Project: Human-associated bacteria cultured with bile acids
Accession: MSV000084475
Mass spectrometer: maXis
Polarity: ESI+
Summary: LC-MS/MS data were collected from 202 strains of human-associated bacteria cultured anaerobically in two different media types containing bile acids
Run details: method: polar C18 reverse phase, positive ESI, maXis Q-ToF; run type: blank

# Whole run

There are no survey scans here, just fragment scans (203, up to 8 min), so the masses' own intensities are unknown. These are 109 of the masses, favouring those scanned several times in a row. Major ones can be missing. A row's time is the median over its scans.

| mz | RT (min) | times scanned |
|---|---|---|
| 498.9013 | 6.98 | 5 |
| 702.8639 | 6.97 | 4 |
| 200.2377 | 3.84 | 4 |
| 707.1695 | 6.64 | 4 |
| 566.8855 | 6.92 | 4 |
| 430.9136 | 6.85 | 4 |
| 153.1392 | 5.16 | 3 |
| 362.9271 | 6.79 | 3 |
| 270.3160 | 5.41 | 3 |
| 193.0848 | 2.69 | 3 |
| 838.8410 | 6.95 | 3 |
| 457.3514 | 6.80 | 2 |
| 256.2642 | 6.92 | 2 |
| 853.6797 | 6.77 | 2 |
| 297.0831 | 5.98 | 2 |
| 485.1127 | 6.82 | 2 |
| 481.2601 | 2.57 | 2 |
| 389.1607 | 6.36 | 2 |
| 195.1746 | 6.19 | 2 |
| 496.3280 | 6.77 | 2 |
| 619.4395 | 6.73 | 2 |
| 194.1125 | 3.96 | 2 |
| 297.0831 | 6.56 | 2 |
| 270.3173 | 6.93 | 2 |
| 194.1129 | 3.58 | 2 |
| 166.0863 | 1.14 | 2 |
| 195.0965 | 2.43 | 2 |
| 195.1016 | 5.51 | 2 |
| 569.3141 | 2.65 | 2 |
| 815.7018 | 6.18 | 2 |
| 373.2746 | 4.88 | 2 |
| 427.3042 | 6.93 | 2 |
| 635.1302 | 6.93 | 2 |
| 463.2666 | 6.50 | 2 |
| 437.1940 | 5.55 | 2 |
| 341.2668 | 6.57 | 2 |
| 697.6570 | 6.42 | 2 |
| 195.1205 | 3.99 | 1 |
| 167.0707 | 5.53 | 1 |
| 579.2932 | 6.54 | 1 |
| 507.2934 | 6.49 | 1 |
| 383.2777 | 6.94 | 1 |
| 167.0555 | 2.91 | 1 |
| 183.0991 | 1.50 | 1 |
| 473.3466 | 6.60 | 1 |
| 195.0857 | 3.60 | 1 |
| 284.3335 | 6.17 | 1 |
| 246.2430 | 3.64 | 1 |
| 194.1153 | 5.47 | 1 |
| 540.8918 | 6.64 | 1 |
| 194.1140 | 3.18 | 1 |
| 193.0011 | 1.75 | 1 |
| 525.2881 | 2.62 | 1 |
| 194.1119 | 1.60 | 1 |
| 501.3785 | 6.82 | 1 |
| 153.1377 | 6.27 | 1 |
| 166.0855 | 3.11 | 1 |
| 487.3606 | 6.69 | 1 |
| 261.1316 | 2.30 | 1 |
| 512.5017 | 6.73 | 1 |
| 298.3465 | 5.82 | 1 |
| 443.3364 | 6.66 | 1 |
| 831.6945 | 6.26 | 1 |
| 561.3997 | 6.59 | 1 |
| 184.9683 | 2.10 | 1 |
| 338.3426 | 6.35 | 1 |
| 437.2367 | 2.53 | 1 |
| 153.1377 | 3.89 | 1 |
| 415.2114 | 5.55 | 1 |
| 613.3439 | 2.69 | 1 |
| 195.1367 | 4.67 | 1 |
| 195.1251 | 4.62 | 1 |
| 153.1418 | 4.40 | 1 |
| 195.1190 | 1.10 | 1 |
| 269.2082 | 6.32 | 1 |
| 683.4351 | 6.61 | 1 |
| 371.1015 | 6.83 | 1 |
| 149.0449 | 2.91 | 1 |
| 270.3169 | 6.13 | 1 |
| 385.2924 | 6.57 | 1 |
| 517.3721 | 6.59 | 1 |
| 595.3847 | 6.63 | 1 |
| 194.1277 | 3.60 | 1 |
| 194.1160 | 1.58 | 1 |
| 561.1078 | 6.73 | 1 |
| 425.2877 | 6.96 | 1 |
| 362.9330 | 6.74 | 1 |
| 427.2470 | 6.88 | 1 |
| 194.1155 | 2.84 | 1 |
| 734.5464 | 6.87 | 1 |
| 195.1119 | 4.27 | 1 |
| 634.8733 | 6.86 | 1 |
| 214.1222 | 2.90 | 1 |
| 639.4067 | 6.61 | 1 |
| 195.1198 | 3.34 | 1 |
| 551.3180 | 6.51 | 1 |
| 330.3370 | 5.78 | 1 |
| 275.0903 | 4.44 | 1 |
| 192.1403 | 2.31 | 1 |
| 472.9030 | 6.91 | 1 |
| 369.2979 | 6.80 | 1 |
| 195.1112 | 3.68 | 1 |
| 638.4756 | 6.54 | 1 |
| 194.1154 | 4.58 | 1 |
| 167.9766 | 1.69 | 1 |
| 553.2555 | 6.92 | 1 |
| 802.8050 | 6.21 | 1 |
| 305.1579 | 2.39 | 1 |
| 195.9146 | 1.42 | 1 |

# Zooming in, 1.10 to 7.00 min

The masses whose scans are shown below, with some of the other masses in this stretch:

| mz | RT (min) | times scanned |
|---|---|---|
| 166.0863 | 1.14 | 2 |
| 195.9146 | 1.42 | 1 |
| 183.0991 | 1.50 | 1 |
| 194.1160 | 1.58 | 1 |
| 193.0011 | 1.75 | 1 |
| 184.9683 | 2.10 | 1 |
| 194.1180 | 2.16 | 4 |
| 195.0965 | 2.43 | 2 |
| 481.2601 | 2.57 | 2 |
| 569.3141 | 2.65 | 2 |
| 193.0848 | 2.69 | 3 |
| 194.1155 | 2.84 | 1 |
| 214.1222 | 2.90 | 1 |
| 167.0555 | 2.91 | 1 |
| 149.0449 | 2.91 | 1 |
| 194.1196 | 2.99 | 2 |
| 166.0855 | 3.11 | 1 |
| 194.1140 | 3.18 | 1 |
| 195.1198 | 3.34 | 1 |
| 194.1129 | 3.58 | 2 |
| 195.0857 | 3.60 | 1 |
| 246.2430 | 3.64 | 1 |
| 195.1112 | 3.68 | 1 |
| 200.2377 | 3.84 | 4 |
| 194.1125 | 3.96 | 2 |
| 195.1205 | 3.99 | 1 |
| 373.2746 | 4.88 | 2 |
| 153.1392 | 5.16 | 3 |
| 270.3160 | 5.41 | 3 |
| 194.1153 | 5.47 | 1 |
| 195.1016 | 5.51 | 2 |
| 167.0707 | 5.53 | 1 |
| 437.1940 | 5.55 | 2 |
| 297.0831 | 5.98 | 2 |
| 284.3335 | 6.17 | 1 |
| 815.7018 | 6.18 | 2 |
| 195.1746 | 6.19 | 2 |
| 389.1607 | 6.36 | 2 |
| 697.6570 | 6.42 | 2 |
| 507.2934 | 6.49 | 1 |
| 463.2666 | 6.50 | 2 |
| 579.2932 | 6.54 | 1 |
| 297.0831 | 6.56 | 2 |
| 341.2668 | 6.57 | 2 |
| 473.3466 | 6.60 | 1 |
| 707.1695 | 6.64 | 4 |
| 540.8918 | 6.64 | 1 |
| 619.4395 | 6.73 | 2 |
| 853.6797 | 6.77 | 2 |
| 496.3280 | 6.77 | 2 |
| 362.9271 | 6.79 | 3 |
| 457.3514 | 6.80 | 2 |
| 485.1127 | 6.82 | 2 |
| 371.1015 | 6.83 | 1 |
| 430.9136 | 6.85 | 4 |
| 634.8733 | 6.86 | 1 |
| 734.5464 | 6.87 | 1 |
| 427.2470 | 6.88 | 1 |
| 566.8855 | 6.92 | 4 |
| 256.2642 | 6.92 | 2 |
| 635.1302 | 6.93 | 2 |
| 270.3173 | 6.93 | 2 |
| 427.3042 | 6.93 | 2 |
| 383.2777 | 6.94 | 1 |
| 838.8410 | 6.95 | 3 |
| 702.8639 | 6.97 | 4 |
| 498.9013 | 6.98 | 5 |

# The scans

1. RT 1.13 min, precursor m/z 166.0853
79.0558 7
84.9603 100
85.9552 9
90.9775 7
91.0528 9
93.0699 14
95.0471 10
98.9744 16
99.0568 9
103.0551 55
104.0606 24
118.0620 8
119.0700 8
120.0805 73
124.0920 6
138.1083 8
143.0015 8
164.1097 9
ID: Composition C9H12NO2+; not identified further.
Peak assignments:
93.0699 C7H9+ (loss of C2H3NO2)
103.0551 C8H7+ (loss of CH5NO2)
120.0805 C8H10N+ (loss of CH2O2)

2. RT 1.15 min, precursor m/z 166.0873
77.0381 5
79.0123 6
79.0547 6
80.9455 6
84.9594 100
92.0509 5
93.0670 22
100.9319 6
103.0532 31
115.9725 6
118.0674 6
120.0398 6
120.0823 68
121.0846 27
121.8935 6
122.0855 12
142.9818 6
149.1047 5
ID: Tentative composition C9H12NO2+. This scan alone may not settle the call. Some main peaks are unassigned, so the spectrum may be mixed.

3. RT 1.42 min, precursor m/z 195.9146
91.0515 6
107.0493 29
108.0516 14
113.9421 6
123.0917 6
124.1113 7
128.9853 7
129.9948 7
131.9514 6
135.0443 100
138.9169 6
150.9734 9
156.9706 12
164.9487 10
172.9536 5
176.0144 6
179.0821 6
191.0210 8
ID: Unassigned.

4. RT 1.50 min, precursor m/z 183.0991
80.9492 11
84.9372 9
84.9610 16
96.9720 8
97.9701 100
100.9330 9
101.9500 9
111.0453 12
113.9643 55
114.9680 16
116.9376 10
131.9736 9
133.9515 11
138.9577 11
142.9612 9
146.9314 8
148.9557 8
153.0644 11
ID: Tentative composition C6H11N6O+. This spectrum alone may not be enough to confirm it. Some main peaks are unassigned, so the spectrum may be mixed.

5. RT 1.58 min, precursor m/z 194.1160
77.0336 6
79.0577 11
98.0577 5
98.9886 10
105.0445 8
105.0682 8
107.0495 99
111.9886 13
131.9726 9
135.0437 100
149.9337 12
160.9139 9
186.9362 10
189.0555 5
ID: Low-mass fragments fit 107.0495 C7H7O+.

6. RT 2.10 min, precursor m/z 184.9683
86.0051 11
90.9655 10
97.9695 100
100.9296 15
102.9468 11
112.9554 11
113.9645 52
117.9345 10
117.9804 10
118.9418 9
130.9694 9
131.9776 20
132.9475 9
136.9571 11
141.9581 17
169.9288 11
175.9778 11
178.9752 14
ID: Reads as inorganic or metal-containing ion.

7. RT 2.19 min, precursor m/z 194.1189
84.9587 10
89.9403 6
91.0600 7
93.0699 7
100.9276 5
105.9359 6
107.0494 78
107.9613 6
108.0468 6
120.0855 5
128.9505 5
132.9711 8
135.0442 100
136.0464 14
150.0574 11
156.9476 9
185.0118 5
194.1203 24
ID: Composition C11H16NO2+; not identified further. This scan alone may not settle the call.
Peak assignments:
93.0699 C7H9+ (loss of C4H7NO2)
107.0494 C7H7O+ (loss of C4H9NO)
135.0442 C8H7O2+ (loss of C3H9N)
Possible structures (probability):
(4-carboxyphenyl)methyl-trimethylazanium, C[N+](C)(C)Cc1ccc(C(=O)O)cc1 as [M]+, p=0.11
2-phenyl-2-(trimethylazaniumyl)acetate, C[N+](C)(C)C(C(=O)[O-])c1ccccc1 as [M+H]+, p=0.03
C[N+](C)(C)CC(=O)c1ccc(O)cc1 as [M]+ (in silico), p=0.03
not listed, p=0.83

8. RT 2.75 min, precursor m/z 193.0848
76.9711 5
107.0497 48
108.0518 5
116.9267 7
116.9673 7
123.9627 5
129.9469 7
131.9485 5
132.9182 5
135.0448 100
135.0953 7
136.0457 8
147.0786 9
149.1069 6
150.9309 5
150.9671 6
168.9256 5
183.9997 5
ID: Likely formula C11H12O3 ([M+H]+, ion C11H13O3+). This scan alone may not settle the call.
Peak assignments:
107.0497 C7H7O+ (loss of C4H6O2)
135.0448 C8H7O2+ (loss of C3H6O)
Possible structures for C11H12O3 [M+H]+ (probability):
Piperonyl acetone, CC(=O)CCc1ccc2c(c1)OCO2, p=0.21
2,2-dimethyl-4H-1,3-benzodioxine-6-carbaldehyde, CC1(C)OCc2cc(C=O)ccc2O1, p=0.07
not listed, p=0.72

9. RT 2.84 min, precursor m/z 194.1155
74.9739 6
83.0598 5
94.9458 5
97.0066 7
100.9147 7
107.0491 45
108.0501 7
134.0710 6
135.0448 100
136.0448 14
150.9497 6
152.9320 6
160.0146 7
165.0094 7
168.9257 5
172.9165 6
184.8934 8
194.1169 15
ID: Low-mass fragments fit 134.0710 C7H8N3+.

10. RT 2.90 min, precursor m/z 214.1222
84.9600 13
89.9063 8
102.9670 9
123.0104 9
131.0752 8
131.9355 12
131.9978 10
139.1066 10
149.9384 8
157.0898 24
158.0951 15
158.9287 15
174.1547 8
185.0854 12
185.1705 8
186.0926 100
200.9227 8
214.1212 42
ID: Composition C14H16NO+; not identified further. This scan alone may not settle the call.

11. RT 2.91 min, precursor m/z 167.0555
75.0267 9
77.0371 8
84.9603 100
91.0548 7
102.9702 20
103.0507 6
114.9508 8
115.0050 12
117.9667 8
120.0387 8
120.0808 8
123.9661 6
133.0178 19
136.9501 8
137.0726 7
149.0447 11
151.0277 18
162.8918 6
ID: Tentative composition C5H11O6+. This scan alone may not settle the call. Some main peaks are unassigned, so the spectrum may be mixed.

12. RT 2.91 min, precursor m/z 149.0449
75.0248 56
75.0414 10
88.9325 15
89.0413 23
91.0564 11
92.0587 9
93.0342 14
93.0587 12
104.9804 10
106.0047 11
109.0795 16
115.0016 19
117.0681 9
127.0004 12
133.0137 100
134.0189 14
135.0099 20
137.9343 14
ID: Tentative composition C6H13S2+. This scan alone may not settle the call. Some main peaks are unassigned, so the spectrum may be mixed.

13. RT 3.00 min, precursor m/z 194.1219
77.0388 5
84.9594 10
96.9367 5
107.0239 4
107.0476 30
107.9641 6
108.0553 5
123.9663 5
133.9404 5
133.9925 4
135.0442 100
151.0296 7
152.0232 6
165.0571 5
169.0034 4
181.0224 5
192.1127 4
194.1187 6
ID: Not annotated.

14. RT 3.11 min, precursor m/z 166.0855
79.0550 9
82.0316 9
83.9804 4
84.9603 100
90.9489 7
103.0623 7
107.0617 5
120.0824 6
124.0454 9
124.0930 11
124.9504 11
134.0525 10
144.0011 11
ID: Tentative composition C9H12NO2+. This scan alone may not settle the call. Some main peaks are unassigned, so the spectrum may be mixed.

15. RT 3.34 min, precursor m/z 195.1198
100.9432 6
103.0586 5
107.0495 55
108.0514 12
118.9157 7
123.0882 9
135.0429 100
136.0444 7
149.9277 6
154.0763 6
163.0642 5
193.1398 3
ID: Tentative composition C11H16NO2+. What was isolated is the M+1 isotope of that ion.

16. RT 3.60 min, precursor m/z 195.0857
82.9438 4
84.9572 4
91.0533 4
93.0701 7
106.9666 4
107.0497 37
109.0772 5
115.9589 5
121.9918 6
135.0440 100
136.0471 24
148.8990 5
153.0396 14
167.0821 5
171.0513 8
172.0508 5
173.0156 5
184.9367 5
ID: Losses from the precursor: C3H6 to 153.0396. Low-mass fragments fit 107.0497 C7H7O+, 93.0701 C7H9+.

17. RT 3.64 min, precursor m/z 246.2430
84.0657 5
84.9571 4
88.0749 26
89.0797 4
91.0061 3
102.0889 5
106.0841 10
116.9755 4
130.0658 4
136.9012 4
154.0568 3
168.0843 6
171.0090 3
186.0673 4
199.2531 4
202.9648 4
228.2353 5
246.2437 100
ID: Composition C14H32NO2+; not identified further.

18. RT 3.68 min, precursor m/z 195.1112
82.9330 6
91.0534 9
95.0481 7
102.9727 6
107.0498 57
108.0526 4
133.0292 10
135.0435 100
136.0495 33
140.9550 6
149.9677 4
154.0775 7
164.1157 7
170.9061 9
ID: Low-mass fragments fit 91.0534 C7H7+.

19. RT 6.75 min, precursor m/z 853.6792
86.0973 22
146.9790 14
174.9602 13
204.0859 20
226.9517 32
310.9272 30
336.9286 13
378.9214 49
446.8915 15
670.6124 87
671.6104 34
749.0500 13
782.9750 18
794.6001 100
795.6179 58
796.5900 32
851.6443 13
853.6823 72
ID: Tentative composition C49H94N2O7P+.

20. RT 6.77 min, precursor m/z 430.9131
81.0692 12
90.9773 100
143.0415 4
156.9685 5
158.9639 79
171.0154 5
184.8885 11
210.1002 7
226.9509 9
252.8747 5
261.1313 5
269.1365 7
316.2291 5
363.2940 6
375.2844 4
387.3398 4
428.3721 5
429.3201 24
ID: Reads as salt cluster ion.

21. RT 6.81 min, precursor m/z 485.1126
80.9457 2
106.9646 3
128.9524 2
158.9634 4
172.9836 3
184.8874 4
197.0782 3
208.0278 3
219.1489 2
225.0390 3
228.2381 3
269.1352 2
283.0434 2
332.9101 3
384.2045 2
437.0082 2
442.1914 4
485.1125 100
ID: Tentative composition C23H21F3N2NaO3S+. This ion alone may not settle the call.
Peak assignments:
158.9634 C2HFN2NaO2S+
219.1489 C13H19N2O+
283.0434 C16H11O3S+
485.1125 C23H21F3N2NaO3S+ (precursor)

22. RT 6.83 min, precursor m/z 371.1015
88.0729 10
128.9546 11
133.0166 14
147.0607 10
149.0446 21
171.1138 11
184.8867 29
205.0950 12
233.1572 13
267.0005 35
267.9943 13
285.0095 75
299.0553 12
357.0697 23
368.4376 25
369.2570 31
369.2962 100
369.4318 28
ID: Reads as siloxane background ion. This scan alone may not settle the call.

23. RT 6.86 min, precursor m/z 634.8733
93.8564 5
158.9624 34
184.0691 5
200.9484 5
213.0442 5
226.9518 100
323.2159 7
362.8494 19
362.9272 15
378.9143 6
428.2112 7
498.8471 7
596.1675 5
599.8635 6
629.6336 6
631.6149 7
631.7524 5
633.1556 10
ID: Reads as salt cluster ion. This scan alone may not settle the call.

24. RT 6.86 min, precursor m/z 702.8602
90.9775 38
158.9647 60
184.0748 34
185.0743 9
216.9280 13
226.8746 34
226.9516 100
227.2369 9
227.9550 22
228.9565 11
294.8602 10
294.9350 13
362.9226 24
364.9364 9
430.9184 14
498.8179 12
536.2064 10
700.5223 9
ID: Reads as salt cluster ion. This scan alone may not settle the call.

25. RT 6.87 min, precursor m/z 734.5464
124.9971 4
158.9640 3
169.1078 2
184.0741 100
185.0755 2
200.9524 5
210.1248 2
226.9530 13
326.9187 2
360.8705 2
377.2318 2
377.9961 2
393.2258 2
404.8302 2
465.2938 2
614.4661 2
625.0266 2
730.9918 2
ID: Tentative composition C43H77NO6P+.
Peak assignments:
184.0741 C5H15NO4P+

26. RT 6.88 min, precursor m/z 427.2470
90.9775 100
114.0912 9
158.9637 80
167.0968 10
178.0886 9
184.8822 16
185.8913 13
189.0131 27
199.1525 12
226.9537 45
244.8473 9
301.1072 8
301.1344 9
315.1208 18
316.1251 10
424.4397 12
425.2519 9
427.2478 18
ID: Tentative composition C24H36NaO5+. This scan alone may not settle the call. Some main peaks are unassigned, so the spectrum may be mixed.

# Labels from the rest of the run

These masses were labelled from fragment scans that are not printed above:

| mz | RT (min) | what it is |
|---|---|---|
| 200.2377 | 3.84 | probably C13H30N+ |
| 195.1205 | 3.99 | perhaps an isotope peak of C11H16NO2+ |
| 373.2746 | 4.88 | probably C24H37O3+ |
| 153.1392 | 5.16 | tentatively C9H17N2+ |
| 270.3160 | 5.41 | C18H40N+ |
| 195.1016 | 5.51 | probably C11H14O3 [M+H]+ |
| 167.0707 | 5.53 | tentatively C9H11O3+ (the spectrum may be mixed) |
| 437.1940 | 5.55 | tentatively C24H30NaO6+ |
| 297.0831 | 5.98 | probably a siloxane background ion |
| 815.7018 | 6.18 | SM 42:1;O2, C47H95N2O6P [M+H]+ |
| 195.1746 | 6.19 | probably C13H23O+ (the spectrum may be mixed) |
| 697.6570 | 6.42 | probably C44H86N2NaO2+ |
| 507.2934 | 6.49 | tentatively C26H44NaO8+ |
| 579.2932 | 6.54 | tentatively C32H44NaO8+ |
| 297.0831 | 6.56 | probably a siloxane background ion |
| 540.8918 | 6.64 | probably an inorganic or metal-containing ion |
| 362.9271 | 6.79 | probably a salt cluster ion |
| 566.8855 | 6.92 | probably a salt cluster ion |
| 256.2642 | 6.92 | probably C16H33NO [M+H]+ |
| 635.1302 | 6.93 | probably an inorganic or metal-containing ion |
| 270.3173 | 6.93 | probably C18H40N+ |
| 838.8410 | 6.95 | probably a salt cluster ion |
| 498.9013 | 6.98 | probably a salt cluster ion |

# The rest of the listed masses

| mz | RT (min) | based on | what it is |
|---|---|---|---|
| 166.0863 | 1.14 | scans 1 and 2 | C9H12NO2+ |
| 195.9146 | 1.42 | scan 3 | unknown |
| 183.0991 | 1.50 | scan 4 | tentatively C6H11N6O+ (the spectrum may be mixed) |
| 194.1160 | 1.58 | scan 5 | unknown |
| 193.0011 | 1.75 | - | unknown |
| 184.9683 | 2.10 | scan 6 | probably an inorganic or metal-containing ion |
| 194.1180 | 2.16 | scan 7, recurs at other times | probably C11H16NO2+ (perhaps background, or a peak's tail) |
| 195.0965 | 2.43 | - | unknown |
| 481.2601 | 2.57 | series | probably an ethoxylated polymer, in a series 44.026 Da apart in neutral mass |
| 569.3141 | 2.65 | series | probably an ethoxylated polymer, in a series 44.026 Da apart in neutral mass |
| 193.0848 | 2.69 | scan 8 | probably C11H12O3 [M+H]+ |
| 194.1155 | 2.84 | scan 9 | unknown |
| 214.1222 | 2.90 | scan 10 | probably C14H16NO+ |
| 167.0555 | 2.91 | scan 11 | tentatively C5H11O6+ (the spectrum may be mixed) |
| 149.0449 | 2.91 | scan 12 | tentatively C6H13S2+ (the spectrum may be mixed) |
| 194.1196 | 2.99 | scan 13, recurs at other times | unknown (perhaps background, or a peak's tail) |
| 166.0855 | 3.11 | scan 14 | tentatively C9H12NO2+ (the spectrum may be mixed) |
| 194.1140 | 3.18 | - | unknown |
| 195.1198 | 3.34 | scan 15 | perhaps an isotope peak of C11H16NO2+ |
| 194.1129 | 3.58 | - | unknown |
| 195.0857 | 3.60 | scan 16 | unknown |
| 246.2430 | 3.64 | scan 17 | probably C14H32NO2+ |
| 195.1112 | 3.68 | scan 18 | unknown |
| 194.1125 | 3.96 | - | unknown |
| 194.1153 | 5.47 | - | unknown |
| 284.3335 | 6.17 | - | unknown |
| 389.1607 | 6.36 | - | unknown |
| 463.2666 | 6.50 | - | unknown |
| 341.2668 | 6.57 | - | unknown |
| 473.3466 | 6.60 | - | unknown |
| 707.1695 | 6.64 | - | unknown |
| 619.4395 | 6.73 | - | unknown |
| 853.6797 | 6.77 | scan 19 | tentatively C49H94N2O7P+ |
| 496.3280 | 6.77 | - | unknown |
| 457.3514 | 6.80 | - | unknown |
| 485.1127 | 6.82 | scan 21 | tentatively C23H21F3N2NaO3S+ |
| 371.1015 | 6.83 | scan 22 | probably a siloxane background ion |
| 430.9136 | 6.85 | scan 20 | probably a salt cluster ion |
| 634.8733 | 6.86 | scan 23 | probably a salt cluster ion |
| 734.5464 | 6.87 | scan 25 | tentatively C43H77NO6P+ |
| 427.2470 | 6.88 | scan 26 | tentatively C24H36NaO5+ (the spectrum may be mixed) |
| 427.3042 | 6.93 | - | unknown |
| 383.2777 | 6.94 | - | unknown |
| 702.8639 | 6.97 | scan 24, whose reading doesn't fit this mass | unknown |